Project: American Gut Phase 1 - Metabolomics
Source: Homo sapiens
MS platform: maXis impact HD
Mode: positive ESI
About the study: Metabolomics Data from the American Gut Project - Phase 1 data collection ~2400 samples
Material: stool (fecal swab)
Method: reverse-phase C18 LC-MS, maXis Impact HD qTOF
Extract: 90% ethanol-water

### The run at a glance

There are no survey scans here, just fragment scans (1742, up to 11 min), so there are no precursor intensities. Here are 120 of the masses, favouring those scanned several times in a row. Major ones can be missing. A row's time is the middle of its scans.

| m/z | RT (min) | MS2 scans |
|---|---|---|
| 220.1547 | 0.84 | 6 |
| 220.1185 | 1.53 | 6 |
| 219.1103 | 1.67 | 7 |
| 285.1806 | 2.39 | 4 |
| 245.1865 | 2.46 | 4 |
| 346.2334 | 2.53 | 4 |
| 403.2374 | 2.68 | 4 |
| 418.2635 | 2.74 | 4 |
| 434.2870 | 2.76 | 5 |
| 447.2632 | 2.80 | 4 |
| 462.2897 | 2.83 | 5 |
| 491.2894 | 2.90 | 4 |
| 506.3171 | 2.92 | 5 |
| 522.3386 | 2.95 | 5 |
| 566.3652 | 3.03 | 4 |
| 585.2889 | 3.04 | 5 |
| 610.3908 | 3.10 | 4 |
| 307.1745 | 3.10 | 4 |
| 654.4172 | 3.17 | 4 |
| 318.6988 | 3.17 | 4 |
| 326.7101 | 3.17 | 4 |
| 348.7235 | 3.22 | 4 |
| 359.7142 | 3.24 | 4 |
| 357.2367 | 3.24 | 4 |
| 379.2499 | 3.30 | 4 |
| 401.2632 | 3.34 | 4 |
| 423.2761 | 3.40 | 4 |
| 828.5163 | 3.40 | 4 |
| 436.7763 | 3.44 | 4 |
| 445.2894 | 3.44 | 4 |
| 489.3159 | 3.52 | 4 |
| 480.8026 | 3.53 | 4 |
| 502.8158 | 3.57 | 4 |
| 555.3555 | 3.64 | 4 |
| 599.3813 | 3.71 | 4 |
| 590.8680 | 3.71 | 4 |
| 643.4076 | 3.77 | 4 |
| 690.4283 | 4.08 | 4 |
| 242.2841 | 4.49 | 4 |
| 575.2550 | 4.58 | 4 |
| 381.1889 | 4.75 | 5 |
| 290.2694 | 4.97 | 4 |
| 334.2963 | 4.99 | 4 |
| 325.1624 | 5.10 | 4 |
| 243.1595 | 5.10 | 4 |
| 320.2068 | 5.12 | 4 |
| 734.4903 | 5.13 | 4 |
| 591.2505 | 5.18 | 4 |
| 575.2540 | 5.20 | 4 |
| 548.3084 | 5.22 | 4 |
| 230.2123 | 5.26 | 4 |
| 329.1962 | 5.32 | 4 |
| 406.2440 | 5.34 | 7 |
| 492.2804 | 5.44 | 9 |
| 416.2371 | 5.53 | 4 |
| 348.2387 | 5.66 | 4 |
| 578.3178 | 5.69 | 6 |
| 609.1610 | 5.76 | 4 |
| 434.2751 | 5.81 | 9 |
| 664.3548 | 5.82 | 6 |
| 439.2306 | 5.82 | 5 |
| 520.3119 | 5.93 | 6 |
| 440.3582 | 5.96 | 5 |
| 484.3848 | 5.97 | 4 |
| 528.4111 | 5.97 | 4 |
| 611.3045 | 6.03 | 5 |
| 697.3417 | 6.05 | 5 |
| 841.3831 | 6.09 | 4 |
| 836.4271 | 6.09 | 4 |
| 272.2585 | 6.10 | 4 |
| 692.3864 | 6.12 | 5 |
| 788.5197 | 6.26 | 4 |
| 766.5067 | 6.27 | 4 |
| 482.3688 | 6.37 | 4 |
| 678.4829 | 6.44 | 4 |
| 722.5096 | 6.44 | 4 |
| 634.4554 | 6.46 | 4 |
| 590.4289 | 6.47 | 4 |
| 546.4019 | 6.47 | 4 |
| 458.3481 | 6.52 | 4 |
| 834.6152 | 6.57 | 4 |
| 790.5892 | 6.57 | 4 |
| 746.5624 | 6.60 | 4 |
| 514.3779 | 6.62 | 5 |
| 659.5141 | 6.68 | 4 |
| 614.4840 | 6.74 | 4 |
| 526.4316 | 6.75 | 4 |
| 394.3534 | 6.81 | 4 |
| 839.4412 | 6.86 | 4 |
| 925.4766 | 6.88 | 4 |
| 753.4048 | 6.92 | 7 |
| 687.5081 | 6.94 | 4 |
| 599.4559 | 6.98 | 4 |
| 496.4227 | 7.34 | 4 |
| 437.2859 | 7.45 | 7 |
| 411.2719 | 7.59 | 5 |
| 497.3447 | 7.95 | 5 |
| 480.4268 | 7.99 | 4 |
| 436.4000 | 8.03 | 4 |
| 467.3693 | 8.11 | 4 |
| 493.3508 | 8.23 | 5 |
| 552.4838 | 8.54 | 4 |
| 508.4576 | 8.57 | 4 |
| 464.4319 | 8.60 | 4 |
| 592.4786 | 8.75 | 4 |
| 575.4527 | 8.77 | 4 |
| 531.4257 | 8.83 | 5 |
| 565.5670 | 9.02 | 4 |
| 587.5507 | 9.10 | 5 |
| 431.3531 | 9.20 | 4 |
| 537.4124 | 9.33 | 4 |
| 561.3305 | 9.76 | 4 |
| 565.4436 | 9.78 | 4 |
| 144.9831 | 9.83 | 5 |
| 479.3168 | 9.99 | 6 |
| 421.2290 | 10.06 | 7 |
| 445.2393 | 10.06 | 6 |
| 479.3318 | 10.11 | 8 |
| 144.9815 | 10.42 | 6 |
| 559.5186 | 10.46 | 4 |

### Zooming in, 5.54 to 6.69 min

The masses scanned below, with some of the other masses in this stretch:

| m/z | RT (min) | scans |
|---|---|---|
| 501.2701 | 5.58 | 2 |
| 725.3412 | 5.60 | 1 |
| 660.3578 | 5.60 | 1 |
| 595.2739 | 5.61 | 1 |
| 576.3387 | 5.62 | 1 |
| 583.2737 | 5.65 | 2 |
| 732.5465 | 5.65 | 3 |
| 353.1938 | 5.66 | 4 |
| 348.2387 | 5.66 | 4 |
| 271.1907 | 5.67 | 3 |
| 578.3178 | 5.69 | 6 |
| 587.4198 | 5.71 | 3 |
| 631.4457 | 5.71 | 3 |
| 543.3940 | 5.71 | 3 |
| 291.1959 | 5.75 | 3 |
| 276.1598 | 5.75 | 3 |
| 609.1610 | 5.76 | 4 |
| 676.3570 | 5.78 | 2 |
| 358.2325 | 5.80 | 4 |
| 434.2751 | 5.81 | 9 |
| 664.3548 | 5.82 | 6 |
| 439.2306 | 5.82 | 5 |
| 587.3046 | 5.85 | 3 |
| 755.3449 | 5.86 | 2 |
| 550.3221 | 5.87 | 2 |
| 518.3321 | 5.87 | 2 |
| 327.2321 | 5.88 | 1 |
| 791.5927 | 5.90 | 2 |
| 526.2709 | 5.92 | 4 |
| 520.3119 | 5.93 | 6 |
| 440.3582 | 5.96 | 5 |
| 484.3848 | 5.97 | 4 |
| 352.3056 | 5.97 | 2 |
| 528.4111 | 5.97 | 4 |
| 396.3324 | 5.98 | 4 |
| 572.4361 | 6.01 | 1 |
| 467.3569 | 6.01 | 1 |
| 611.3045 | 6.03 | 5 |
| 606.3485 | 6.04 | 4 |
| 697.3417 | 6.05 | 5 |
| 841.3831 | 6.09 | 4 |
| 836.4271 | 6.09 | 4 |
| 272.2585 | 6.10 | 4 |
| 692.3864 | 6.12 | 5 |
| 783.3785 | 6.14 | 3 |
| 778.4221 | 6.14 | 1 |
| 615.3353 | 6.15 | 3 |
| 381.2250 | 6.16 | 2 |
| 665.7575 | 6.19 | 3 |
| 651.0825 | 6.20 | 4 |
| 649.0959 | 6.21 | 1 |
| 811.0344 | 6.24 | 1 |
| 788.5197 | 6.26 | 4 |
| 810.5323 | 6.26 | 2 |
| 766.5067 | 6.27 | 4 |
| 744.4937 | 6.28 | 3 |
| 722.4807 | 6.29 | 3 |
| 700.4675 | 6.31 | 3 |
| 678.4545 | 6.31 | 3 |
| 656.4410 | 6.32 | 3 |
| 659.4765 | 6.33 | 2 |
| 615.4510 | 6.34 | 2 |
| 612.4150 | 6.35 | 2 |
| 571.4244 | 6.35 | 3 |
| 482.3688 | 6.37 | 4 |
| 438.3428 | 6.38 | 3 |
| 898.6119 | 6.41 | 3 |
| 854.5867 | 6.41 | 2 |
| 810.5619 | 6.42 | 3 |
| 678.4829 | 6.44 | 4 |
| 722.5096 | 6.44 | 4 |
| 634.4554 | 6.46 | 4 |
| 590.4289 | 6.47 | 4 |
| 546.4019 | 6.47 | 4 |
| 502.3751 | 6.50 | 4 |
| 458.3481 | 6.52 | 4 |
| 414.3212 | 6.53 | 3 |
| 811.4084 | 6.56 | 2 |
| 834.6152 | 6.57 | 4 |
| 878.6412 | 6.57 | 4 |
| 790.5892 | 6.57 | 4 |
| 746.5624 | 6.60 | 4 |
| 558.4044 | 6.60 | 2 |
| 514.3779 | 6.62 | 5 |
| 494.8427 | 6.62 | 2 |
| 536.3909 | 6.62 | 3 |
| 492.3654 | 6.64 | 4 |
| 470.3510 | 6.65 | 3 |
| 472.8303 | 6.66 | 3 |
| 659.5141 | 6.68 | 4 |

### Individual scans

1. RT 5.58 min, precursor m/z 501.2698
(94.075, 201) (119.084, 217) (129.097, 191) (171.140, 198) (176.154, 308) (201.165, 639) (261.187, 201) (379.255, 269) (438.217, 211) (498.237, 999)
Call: Tentative composition C25H41O10+. A better scan would help confirm this. Some main peaks are unassigned, so the spectrum may be mixed.

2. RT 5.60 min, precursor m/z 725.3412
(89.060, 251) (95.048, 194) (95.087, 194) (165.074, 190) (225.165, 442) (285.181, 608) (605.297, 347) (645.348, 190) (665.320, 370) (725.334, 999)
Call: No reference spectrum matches. No formula scored well. Losses from the precursor: C2H4O2 to 665.320. By mass alone: 89.060 C4H9O2+.

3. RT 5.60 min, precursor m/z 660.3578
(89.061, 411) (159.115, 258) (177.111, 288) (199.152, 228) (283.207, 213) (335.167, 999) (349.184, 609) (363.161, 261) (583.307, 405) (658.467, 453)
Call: Tentative composition C32H54NO13+. This ion alone may not settle the call.

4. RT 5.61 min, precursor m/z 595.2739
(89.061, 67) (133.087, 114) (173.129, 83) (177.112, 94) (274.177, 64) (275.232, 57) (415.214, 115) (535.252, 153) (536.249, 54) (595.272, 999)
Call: Tentative composition C28H44NaO12+. A better scan would help confirm this.

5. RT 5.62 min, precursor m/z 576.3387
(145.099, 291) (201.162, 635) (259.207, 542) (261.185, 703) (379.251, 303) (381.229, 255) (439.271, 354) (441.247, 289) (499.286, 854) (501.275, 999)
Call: Tentative composition C28H50NO11+. This ion alone may not settle the call.
Peaks: 441.247 C23H37O8+; 439.271 C27H37NO4+•; 381.229 C21H33O6+; 379.251 C25H33NO2+•; 261.185 C17H25O2+; 259.207 C18H27O+; 201.162 C15H21+

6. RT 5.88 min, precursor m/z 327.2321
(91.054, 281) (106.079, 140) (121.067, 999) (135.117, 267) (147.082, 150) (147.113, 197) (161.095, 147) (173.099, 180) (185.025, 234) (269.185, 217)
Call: Ion formula C22H31O2+; adduct and structure open. Some main peaks are unassigned, so the spectrum may be mixed.

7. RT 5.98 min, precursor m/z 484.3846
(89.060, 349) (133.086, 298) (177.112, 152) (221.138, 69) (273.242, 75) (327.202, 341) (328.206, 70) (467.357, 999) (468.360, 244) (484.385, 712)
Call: [M+NH4]+ of C24H50O8; a weak lead is CCCCCCCCCCOCCOCCOCCOCCOCCOCCOCCO or something close to it. Class: Organooxygen compounds.
Peaks: 484.385 precursor; 467.357 C24H51O8+ (loss of NH3); 327.202 C14H31O8+; 221.138 C10H21O5+; 89.060 C4H9O2+

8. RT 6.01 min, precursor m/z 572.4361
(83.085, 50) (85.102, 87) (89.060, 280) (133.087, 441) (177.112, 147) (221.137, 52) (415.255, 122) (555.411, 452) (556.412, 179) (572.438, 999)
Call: [M+NH4]+ of C28H58O10; a weak lead is CCCCCCCCCCOCCOCCOCCOCCOCCOCCOCCOCCOCCO or something close to it.
Peaks: 572.438 precursor; 555.411 C28H59O10+ (loss of NH3); 415.255 C18H39O10+; 221.137 C10H21O5+; 89.060 C4H9O2+; 85.102 C6H13+; 83.085 C6H11+
Candidates for C28H58O10 [M+NH4]+, with the chance of each: CCCCCCCCCCOCCOCCOCCOCCOCCOCCOCCOCCOCCO: 38%; other: 62%

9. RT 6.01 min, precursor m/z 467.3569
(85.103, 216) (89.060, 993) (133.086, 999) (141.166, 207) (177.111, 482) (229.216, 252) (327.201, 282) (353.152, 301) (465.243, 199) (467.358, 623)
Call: Appears at about the same time as scan 7, and together they fit one molecule, C24H50O8, as [M+NH4]+ there and [M+H]+ here. From this scan alone: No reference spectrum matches. Ranked ion formulas (unconfirmed): C24H51O8+, score 0.26. By mass alone: 89.060 C4H9O2+.

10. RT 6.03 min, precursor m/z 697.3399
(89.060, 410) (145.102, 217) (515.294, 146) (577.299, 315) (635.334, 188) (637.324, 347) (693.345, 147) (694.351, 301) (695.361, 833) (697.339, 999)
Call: Tentative composition C33H54NaO14+. A better scan would help confirm this.

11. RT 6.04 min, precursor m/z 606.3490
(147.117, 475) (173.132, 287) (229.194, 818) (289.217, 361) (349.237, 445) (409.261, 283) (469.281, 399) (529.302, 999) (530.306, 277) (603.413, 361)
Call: Tentative composition C29H52NO12+. A better scan would help confirm this.
Peaks: 529.302 C27H45O10+ (loss of C2H7NO2); 409.261 C26H35NO3+•; 349.237 C21H33O4+; 289.217 C19H29O2+; 229.194 C17H25+; 173.132 C13H17+; 147.117 C11H15+

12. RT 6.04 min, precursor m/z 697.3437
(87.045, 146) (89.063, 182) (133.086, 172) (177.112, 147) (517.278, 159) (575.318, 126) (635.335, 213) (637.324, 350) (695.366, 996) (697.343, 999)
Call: Tentative composition C33H54NaO14+. A better scan would help confirm this.
Peaks: 697.343 precursor; 637.324 C33H49O12+; 635.335 C32H52NaO11+ (loss of CH2O3); 517.278 C27H42NaO8+; 87.045 C4H7O2+

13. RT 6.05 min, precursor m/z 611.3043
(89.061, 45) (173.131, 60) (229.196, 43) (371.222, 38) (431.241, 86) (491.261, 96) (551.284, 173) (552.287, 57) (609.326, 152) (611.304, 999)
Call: Tentative composition C29H48NaO12+. A better scan would help confirm this.
Peaks: 611.304 precursor; 431.241 C23H36NaO6+; 173.131 C13H17+

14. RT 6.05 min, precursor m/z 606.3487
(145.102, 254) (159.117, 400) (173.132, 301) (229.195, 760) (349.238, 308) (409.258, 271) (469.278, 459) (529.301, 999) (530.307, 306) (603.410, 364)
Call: Tentative composition C29H52NO12+. A better scan would help confirm this.
Peaks: 529.301 C27H45O10+ (loss of C2H7NO2); 469.278 C25H41O8+; 409.258 C23H37O6+; 349.238 C21H33O4+; 229.195 C17H25+; 173.132 C13H17+; 159.117 C12H15+

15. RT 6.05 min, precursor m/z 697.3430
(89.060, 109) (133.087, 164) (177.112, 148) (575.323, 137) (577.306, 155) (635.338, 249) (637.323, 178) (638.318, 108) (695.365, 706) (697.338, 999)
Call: Tentative composition C33H54NaO14+. A better scan would help confirm this.

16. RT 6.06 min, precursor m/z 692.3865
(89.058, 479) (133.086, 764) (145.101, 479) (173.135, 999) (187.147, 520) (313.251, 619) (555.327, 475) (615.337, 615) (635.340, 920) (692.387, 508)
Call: Tentative composition C33H58NO14+. A better scan would help confirm this.

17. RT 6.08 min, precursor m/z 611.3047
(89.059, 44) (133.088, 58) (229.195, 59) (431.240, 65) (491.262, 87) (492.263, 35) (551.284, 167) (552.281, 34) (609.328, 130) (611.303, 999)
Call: Tentative composition C29H48NaO12+. A better scan would help confirm this.
Peaks: 611.303 precursor; 431.240 C23H36NaO6+; 229.195 C17H25+; 89.059 C4H9O2+

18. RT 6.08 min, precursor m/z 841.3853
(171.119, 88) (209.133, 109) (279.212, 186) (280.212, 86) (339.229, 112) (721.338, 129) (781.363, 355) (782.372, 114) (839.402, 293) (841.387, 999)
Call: Tentative composition C39H62NaO18+. This ion alone may not settle the call.
Peaks: 841.387 precursor; 339.229 C21H32NaO2+; 209.133 C16H17+

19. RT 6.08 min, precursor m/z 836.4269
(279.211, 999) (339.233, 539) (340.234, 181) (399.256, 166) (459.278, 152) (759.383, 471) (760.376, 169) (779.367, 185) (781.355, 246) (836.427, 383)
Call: Tentative composition C39H66NO18+. A better scan would help confirm this.
Peaks: 836.427 precursor; 779.367 C36H59O18+ (loss of C3H7N); 760.376 C36H58NO16+ (loss of C3H8O2); 759.383 C33H61NO18+•; 459.278 C20H43O11+; 339.233 C23H31O2+; 279.211 C21H27+

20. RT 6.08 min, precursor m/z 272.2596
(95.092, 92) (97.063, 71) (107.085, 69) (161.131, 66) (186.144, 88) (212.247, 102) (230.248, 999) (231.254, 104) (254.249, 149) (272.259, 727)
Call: Ion formula C16H34NO2+; adduct and structure open. A better scan would help confirm this.
Peaks: 272.259 precursor; 254.249 C16H32NO+ (loss of H2O); 230.248 C14H32NO+ (loss of C2H2O); 107.085 C8H11+

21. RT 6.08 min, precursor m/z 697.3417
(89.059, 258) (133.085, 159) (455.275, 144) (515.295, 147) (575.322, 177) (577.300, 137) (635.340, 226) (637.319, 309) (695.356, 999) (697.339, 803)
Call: Tentative composition C33H54NaO14+. A better scan would help confirm this.
Peaks: 697.339 precursor; 637.319 C31H50NaO12+ (loss of C2H4O2); 635.340 C32H52NaO11+ (loss of CH2O3); 575.322 C32H47O9+; 515.295 C28H44NaO7+; 455.275 C26H40NaO5+; 89.059 C4H9O2+

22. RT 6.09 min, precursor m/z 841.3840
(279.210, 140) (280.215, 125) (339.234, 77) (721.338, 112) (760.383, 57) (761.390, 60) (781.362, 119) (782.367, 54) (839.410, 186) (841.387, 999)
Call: Tentative composition C39H62NaO18+. This ion alone may not settle the call.
Peaks: 841.387 precursor; 279.210 C21H27+

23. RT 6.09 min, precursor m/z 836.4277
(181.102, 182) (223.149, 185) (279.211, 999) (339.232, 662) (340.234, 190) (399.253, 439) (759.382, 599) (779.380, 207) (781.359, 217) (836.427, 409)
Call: Tentative composition C39H66NO18+. A better scan would help confirm this.
Peaks: 836.427 precursor; 759.382 C37H59O16+ (loss of C2H7NO2); 399.253 C25H35O4+; 339.232 C23H31O2+; 279.211 C21H27+; 223.149 C17H19+; 181.102 C14H13+

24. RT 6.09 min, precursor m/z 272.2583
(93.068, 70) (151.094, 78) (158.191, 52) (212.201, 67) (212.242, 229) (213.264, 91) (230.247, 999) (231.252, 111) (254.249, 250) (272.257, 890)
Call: Ion formula C16H34NO2+; adduct and structure open. A better scan would help confirm this.
Peaks: 272.257 precursor; 230.247 C14H32NO+ (loss of C2H2O); 212.201 C13H26NO+ (loss of C3H8O); 158.191 C10H24N+

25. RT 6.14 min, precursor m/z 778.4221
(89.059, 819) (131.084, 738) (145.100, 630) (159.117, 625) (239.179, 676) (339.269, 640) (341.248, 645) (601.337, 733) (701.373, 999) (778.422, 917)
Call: Tentative composition C37H64NO16+.
Peaks: 778.422 precursor; 701.373 C35H57O14+ (loss of C2H7NO2); 601.337 C34H49O9+; 341.248 C23H33O2+; 339.269 C24H35O+; 239.179 C18H23+; 159.117 C12H15+; 145.100 C11H13+; 89.059 C4H9O2+

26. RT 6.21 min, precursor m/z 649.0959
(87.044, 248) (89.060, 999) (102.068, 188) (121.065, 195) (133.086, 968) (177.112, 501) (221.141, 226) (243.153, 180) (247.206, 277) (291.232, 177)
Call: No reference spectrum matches. No formula scored well. By mass alone: 121.065 C8H9O+, 89.060 C4H9O2+, 87.044 C4H7O2+.

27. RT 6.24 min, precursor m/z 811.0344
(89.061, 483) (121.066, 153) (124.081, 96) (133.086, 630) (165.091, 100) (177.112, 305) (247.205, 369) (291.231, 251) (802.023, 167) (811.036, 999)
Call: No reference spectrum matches. No formula scored well. By mass alone: 165.091 C10H13O2+.

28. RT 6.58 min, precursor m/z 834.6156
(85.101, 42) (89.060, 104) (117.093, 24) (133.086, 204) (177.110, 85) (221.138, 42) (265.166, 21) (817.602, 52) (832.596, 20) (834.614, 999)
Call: Tentative composition C41H88NO15+. A better scan would help confirm this.
Peaks: 834.614 precursor; 265.166 C12H25O6+; 221.138 C10H21O5+; 89.060 C4H9O2+; 85.101 C6H13+
Candidates for C41H84O15 [M+NH4]+, with the chance of each: CCCCCCCCCCCCCOCCOCCOCCOCCOCCOCCOCCOCCOCCOCCOCCOCCOCCOCCO: 17%; other: 83%

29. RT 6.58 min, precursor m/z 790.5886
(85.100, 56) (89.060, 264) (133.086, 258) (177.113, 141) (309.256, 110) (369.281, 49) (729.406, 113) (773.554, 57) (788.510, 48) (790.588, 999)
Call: Tentative composition C39H84NO14+.
Peaks: 790.588 precursor; 309.256 C23H33+; 89.060 C4H9O2+
Candidates for C39H80O14 [M+NH4]+, with the chance of each: CCCCCCCCCCCCCOCCOCCOCCOCCOCCOCCOCCOCCOCCOCCOCCOCCOCCO: 15%; other: 85%

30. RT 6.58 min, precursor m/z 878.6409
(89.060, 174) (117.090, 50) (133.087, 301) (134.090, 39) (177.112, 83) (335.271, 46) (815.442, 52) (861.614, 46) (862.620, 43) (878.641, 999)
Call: Tentative composition C43H92NO16+.
Peaks: 878.641 precursor; 861.614 C43H89O16+ (loss of NH3); 335.271 C25H35+; 117.090 C6H13O2+; 89.060 C4H9O2+
Candidates for C43H88O16 [M+NH4]+, with the chance of each: CCCCCCCCCCCCCOCCOCCOCCOCCOCCOCCOCCOCCOCCOCCOCCOCCOCCOCCOCCO: 29%; other: 71%

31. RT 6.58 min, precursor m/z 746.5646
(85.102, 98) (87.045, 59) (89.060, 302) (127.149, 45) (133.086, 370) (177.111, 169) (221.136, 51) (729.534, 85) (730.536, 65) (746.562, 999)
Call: [M+NH4]+ of C37H76O13; a weak lead is CCCCCCCCCCCCCOCCOCCOCCOCCOCCOCCOCCOCCOCCOCCOCCOCCO or something close to it.
Peaks: 746.562 precursor; 729.534 C37H77O13+ (loss of NH3); 127.149 C9H19+; 89.060 C4H9O2+; 85.102 C6H13+
Candidates for C37H76O13 [M+NH4]+, with the chance of each: CCCCCCCCCCCCCOCCOCCOCCOCCOCCOCCOCCOCCOCCOCCOCCOCCO: 38%; other: 62%

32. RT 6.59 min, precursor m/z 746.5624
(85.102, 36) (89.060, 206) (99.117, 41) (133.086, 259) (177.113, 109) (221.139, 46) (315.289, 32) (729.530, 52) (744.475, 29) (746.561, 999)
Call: C37H80NO13+; most likely C37H76O13 as [M+NH4]+. No structure assigned.
Peaks: 746.561 precursor; 729.530 C37H77O13+ (loss of NH3); 315.289 C19H39O3+; 221.139 C13H19NO2+•; 99.117 C7H15+; 89.060 C4H9O2+; 85.102 C6H13+
Candidates for C37H76O13 [M+NH4]+, with the chance of each: CCCCCCCCCCCCCOCCOCCOCCOCCOCCOCCOCCOCCOCCOCCOCCOCCO: 20%; other: 80%

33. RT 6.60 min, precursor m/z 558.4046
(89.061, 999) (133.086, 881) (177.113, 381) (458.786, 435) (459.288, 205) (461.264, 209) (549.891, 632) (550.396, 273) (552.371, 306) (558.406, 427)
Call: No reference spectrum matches. No formula scored well. By mass alone: 89.061 C4H9O2+.

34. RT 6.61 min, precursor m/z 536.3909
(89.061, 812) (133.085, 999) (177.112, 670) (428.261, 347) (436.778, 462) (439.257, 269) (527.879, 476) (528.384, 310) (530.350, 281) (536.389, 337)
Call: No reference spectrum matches. No formula scored well.

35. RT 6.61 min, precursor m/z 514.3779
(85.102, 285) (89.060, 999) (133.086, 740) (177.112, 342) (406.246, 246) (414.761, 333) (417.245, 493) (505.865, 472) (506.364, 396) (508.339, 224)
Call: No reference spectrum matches. No formula scored well. By mass alone: 89.060 C4H9O2+, 85.102 C6H13+.

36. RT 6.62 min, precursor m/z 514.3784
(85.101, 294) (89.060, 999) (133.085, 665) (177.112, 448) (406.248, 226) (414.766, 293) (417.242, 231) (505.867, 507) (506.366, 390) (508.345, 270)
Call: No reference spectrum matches. No formula scored well. By mass alone: 89.060 C4H9O2+, 85.101 C6H13+.

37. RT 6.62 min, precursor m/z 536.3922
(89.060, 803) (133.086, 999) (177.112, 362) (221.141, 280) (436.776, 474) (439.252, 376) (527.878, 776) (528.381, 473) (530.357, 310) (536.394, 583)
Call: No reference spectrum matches. No formula scored well. By mass alone: 89.060 C4H9O2+.

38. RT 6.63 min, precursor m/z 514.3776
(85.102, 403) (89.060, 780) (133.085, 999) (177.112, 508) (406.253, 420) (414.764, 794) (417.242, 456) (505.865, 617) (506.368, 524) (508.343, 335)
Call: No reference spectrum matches. No formula scored well. By mass alone: 89.060 C4H9O2+.

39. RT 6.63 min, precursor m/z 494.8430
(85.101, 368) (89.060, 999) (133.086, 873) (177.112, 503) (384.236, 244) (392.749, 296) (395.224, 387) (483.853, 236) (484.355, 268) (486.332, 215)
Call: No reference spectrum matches. No formula scored well. By mass alone: 89.060 C4H9O2+, 85.101 C6H13+.

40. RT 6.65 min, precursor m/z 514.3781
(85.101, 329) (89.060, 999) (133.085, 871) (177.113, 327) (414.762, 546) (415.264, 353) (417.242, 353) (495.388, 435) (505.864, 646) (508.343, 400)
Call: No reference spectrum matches. No formula scored well. By mass alone: 89.060 C4H9O2+, 85.101 C6H13+.

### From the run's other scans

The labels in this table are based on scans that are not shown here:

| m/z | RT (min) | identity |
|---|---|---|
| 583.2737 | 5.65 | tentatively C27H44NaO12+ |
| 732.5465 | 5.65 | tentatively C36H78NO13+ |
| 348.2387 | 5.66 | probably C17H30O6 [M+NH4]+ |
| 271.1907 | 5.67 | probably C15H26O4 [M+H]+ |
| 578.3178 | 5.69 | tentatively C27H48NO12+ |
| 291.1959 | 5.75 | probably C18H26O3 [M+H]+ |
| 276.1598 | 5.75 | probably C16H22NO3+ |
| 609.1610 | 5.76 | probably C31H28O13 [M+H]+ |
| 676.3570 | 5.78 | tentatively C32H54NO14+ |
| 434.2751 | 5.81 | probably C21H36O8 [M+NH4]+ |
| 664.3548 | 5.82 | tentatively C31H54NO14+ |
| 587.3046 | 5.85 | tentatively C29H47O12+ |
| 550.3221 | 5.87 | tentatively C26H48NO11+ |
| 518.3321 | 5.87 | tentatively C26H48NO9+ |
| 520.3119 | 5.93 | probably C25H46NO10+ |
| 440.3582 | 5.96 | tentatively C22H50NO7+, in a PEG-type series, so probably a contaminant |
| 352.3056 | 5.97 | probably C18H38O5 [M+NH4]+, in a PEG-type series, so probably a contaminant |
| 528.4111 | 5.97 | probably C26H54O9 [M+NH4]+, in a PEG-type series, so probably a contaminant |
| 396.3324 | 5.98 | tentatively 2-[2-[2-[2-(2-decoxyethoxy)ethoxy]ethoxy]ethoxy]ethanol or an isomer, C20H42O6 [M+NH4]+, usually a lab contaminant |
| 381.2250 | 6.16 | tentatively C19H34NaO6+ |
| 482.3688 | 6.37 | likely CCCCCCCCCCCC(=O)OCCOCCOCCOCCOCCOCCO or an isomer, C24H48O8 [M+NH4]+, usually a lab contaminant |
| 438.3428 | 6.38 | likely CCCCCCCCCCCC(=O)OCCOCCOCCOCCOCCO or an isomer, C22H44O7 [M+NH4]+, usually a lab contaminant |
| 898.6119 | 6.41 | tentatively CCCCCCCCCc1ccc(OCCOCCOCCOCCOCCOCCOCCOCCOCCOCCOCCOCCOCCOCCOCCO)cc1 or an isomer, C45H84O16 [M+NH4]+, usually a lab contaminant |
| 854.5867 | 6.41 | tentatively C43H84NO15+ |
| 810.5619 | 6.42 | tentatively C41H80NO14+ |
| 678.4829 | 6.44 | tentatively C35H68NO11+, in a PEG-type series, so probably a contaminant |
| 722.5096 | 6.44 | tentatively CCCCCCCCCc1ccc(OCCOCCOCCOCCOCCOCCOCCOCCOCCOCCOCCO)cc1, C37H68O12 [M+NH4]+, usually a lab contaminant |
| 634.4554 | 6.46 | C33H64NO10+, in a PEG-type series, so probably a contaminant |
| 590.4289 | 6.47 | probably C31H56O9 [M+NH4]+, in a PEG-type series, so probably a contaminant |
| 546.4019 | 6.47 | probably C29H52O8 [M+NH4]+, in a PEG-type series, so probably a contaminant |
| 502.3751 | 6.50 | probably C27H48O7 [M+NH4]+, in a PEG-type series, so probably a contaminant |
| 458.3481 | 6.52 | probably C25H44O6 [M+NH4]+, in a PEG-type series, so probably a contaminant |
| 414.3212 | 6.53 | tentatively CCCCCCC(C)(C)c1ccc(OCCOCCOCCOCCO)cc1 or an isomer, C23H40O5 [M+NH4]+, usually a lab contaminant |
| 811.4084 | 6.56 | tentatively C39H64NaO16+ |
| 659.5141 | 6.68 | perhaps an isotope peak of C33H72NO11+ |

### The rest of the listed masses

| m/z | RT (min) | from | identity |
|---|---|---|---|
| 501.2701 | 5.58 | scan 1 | tentatively C25H41O10+ (the spectrum may be mixed) |
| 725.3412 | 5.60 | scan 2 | unlabelled |
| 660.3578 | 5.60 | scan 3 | tentatively C32H54NO13+ |
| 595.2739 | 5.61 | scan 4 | tentatively C28H44NaO12+ |
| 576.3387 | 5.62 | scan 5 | tentatively C28H50NO11+ |
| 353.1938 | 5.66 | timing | probably [M+Na]+ of the molecule that gives 348.2387 (C17H30O6) |
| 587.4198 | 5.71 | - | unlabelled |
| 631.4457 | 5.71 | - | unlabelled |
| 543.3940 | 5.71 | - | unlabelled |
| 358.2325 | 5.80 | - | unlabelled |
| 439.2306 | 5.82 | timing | probably [M+Na]+ of the molecule that gives 434.2751 (C21H36O8) |
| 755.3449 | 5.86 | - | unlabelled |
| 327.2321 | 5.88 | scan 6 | probably C22H31O2+ (the spectrum may be mixed) |
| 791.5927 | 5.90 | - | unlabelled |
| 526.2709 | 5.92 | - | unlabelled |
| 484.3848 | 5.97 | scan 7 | tentatively CCCCCCCCCCOCCOCCOCCOCCOCCOCCOCCO or an isomer, C24H50O8 [M+NH4]+, usually a lab contaminant |
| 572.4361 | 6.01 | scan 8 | tentatively CCCCCCCCCCOCCOCCOCCOCCOCCOCCOCCOCCOCCO or an isomer, C28H58O10 [M+NH4]+, usually a lab contaminant |
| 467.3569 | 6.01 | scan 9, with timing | probably [M+H]+ of the molecule that gives 484.3848 (tentatively CCCCCCCCCCOCCOCCOCCOCCOCCOCCOCCO or an isomer), usually a lab contaminant |
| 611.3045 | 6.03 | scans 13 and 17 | tentatively C29H48NaO12+ |
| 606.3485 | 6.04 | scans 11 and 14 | tentatively C29H52NO12+ |
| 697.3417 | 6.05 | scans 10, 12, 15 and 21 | tentatively C33H54NaO14+ |
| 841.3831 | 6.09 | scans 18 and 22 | tentatively C39H62NaO18+ |
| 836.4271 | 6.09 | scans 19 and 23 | tentatively C39H66NO18+ |
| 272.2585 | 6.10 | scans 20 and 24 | probably C16H34NO2+ |
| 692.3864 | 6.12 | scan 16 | tentatively C33H58NO14+ |
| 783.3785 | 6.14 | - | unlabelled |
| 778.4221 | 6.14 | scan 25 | tentatively C37H64NO16+ |
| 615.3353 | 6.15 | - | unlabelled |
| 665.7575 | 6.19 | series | likely an ethoxylated polymer, in a series with steps of C2H4O |
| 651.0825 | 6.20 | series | likely an ethoxylated polymer, in a series with steps of C2H4O |
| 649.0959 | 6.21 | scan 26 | unlabelled |
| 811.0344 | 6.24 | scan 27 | unlabelled |
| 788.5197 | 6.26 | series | likely an ethoxylated polymer, in a series with steps of C2H4O |
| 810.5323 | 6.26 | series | likely an ethoxylated polymer, in a series with steps of C2H4O |
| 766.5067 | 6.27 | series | likely an ethoxylated polymer, in a series with steps of C2H4O |
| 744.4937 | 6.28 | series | likely an ethoxylated polymer, in a series with steps of C2H4O |
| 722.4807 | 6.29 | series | likely an ethoxylated polymer, in a series with steps of C2H4O |
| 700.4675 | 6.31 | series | likely an ethoxylated polymer, in a series with steps of C2H4O |
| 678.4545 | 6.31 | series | likely an ethoxylated polymer, in a series with steps of C2H4O |
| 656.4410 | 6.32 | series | likely an ethoxylated polymer, in a series with steps of C2H4O |
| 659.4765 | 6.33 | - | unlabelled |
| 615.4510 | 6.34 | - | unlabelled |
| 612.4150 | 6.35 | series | likely an ethoxylated polymer, in a series with steps of C2H4O |
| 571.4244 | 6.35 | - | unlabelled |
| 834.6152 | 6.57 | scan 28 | tentatively C41H88NO15+, in a PEG-type series, so probably a contaminant |
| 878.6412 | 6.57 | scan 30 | tentatively C43H92NO16+, in a PEG-type series, so probably a contaminant |
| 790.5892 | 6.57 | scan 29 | tentatively C39H84NO14+, in a PEG-type series, so probably a contaminant |
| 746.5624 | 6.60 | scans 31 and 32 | tentatively CCCCCCCCCCCCCOCCOCCOCCOCCOCCOCCOCCOCCOCCOCCOCCOCCO or an isomer, C37H76O13 [M+NH4]+, usually a lab contaminant |
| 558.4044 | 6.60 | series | likely an ethoxylated polymer, in a series with steps of C2H4O |
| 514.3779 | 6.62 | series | likely an ethoxylated polymer, in a series with steps of C2H4O |
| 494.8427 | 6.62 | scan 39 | unlabelled |
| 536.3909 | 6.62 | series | likely an ethoxylated polymer, in a series with steps of C2H4O |
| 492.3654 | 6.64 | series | likely an ethoxylated polymer, in a series with steps of C2H4O |
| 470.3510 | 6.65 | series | likely an ethoxylated polymer, in a series with steps of C2H4O |
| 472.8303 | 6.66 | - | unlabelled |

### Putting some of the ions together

- At 5.66 min, 2 masses probably come from one molecule, C17H30O6: 348.2387 [M+NH4]+ and 353.1938 [M+Na]+.
- At 5.81 min, 2 masses probably come from one molecule, C21H36O8: 434.2751 [M+NH4]+ and 439.2306 [M+Na]+.
- At 5.97 min, 2 masses probably come from one molecule, tentatively CCCCCCCCCCOCCOCCOCCOCCOCCOCCOCCO or an isomer (C24H50O8), usually a lab contaminant: 484.3848 [M+NH4]+ and 467.3569 [M+H]+.